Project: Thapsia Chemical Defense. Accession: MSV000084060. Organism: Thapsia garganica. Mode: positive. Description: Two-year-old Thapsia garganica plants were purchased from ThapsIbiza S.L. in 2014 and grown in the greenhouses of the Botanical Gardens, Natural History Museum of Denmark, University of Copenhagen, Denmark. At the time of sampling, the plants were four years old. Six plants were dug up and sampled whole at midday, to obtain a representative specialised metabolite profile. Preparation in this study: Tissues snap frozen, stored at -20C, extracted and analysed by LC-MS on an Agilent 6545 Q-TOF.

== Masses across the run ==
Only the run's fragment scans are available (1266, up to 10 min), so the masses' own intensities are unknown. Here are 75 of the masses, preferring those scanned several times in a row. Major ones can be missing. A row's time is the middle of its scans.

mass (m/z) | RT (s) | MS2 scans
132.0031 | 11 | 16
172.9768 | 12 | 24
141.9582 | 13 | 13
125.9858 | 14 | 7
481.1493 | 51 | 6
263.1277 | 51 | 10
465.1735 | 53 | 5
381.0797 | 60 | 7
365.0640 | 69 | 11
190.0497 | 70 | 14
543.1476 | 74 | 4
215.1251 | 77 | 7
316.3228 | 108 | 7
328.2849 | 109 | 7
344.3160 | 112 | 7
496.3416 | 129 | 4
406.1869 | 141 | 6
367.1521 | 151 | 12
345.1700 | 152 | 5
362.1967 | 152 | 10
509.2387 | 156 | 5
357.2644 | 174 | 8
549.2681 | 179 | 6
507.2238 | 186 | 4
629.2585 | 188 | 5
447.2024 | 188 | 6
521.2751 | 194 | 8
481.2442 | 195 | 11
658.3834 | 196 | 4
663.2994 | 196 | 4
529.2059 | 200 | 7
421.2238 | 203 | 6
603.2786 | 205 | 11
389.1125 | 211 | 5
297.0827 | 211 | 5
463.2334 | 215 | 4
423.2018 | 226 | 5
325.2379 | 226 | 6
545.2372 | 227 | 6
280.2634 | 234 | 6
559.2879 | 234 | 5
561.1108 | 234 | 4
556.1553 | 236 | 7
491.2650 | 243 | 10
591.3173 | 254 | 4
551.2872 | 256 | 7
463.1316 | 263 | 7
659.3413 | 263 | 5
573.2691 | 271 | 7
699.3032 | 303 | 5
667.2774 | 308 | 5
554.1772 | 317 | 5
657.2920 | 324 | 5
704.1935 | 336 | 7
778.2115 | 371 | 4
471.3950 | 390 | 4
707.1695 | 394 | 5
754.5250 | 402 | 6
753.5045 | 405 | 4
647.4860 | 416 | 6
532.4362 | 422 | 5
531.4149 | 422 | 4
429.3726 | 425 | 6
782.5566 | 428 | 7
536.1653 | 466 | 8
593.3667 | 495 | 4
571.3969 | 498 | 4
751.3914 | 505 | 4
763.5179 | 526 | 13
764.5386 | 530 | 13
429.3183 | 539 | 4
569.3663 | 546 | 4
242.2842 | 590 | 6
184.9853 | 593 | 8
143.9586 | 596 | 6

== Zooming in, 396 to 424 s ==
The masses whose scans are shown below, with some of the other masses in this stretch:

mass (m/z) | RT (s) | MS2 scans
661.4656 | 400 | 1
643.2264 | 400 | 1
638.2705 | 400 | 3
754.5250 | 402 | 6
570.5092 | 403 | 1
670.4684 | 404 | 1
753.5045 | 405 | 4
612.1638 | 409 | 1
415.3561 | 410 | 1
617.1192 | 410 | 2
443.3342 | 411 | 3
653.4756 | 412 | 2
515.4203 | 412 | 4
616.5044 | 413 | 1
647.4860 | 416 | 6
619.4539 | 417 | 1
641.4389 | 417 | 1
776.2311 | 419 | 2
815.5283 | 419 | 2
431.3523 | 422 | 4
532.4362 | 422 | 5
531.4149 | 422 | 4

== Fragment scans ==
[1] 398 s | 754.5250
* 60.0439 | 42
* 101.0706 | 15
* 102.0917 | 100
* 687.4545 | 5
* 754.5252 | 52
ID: Small ions: 102.0917 C5H12NO+, 101.0706 C4H9N2O+, 60.0439 C2H6NO+. Formula: undetermined. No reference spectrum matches.

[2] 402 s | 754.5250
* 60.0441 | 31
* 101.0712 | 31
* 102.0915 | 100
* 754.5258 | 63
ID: Small ions: 101.0712 C4H9N2O+, 60.0441 C2H6NO+. Formula: undetermined. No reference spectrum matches.

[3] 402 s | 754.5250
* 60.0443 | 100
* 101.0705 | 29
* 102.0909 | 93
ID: Small ions: 101.0705 C4H9N2O+, 60.0443 C2H6NO+. Formula: undetermined. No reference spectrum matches.

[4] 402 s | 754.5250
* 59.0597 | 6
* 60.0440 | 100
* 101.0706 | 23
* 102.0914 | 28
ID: Small ions: 101.0706 C4H9N2O+, 60.0440 C2H6NO+, 59.0597 C2H7N2+. Formula: undetermined. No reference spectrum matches.

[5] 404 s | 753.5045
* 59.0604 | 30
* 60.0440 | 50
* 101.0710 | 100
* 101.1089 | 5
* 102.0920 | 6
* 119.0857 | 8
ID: Small ions: 119.0857 C9H11+, 102.0920 C5H12NO+, 101.0710 C4H9N2O+, 60.0440 C2H6NO+, 59.0604 C2H7N2+. Formula: undetermined. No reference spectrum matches.

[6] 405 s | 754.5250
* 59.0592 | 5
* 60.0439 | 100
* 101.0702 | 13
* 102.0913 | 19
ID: Small ions: 101.0702 C4H9N2O+, 60.0439 C2H6NO+, 59.0592 C2H7N2+. Formula: undetermined. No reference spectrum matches.

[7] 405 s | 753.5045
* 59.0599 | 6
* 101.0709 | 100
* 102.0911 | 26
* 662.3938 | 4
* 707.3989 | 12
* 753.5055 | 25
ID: Small ions: 101.0709 C4H9N2O+, 59.0599 C2H7N2+. Formula: undetermined. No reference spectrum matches.

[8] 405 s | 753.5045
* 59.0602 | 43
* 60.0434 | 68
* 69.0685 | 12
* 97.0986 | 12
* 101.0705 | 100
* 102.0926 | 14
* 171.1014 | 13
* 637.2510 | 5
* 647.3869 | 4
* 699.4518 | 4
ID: Small ions: 101.0705 C4H9N2O+, 69.0685 C5H9+, 60.0434 C2H6NO+, 59.0602 C2H7N2+. Formula: undetermined. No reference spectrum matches.

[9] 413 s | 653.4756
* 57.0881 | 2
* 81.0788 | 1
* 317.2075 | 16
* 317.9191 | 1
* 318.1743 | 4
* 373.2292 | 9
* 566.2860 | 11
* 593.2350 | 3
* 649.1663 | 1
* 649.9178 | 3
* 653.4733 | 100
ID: Ion formula probably C39H66NaO6+. This scan alone may not settle the call.

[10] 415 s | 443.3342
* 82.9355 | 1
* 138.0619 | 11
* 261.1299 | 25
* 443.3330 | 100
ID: Ion formula probably C23H48NaO6+. Estimated probability 0.79. Class: Organooxygen compounds.
Candidates for C23H48O6 [M+Na]+, with the chance of each:
  2-[2-[2-[2-(2-tridecoxyethoxy)ethoxy]ethoxy]ethoxy]ethanol, CCCCCCCCCCCCCOCCOCCOCCOCCOCCO: 0.30
  CC(C)CCCCCCCCCCOCCOCCOCCOCCOCCO: 0.04
  something else: 0.66
Peaks:
  443.3330 precursor
  261.1299 C10H22NaO6+

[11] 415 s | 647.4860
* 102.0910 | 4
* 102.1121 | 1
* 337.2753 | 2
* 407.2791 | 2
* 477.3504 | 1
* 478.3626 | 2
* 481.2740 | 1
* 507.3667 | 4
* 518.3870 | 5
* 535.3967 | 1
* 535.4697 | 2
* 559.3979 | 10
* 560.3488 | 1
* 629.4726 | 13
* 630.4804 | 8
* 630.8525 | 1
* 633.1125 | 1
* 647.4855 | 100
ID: Likely formula C37H68O7 ([M+Na]+, ion C37H68NaO7+). Another ion of the same compound would help confirm this. Estimated probability 0.70.
Peaks:
  647.4855 precursor
  630.4804 C37H67NaO6+•
  629.4726 C37H66NaO6+ (loss of H2O)
  559.3979 C32H56NaO6+ (loss of C5H12O)
  477.3504 C27H50NaO5+
  407.2791 C24H39O5+
  337.2753 C21H37O3+

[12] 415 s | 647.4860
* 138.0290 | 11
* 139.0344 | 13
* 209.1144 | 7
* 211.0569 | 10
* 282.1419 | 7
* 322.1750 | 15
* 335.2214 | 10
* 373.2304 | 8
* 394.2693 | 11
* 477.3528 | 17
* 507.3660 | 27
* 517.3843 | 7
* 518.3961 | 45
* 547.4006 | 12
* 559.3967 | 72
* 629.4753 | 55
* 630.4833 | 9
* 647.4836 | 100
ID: Ion formula probably C37H68NaO7+. Another ion of the same compound would help confirm this. Estimated probability 0.71.
Peaks:
  647.4836 precursor
  630.4833 C37H67NaO6+•
  629.4753 C37H66NaO6+ (loss of H2O)
  559.3967 C32H56NaO6+ (loss of C5H12O)
  517.3843 C30H54NaO5+
  335.2214 C20H31O4+
  211.0569 C8H12NaO5+
  209.1144 C10H18NaO3+

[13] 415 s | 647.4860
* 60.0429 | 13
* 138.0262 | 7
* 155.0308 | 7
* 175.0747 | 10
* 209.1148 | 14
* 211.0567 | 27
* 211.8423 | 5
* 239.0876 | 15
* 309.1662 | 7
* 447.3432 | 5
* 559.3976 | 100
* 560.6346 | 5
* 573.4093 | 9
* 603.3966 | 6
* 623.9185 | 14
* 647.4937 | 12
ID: Ion formula probably C37H68NaO7+. Another ion of the same compound would help confirm this. Estimated probability 0.73.
Peaks:
  573.4093 C33H58NaO6+ (loss of C4H10O)
  559.3976 C32H56NaO6+ (loss of C5H12O)
  309.1662 C15H26NaO5+
  239.0876 C10H16NaO5+
  211.0567 C8H12NaO5+
  209.1148 C10H18NaO3+
  175.0747 C11H11O2+
  155.0308 C5H8NaO4+

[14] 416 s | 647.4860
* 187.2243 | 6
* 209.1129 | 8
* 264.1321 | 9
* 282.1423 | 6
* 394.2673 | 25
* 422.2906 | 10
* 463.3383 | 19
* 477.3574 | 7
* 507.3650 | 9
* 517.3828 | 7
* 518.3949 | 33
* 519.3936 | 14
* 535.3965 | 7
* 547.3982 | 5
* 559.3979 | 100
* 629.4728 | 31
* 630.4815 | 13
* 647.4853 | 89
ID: Ion formula probably C37H68NaO7+. Another ion of the same compound would help confirm this. Estimated probability 0.64.
Peaks:
  647.4853 precursor
  630.4815 C37H67NaO6+•
  629.4728 C37H66NaO6+ (loss of H2O)
  559.3979 C32H56NaO6+ (loss of C5H12O)
  547.3982 C31H56NaO6+
  517.3828 C30H54NaO5+
  477.3574 C29H49O5+
  209.1129 C10H18NaO3+

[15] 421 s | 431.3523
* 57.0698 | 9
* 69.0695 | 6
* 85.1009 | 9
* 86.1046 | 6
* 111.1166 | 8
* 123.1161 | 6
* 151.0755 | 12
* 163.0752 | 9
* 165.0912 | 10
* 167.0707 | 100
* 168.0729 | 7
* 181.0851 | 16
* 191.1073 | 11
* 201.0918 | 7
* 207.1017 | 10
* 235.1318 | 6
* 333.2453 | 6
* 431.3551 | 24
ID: Ion formula probably C28H47O3+. Estimated probability 0.86.
Peaks:
  431.3551 precursor
  235.1318 C14H19O3+
  207.1017 C12H15O3+
  201.0918 C13H13O2+
  191.1073 C12H15O2+
  181.0851 C10H13O3+
  167.0707 C9H11O3+
  165.0912 C10H13O2+
  163.0752 C10H11O2+
  151.0755 C9H11O2+
  123.1161 C9H15+
  111.1166 C8H15+
  85.1009 C6H13+
  69.0695 C5H9+
  57.0698 C4H9+

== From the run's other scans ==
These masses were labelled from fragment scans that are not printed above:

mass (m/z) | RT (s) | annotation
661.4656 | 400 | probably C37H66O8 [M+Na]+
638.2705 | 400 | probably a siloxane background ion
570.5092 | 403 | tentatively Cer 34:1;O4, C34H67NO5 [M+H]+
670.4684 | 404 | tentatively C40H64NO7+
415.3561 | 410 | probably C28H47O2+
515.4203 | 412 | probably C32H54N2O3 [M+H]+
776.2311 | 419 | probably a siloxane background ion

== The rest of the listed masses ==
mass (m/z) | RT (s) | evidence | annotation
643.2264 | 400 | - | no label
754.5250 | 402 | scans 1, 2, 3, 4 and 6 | no label
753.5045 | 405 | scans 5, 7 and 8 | no label
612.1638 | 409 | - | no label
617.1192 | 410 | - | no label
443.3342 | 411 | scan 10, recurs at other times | tentatively C23H48NaO6+ (perhaps background, or a peak's tail)
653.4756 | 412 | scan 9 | tentatively C39H66NaO6+
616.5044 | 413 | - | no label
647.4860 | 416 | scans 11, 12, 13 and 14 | probably C37H68O7 [M+Na]+
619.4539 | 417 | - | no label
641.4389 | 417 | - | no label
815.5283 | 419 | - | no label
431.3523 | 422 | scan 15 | tentatively C28H47O3+
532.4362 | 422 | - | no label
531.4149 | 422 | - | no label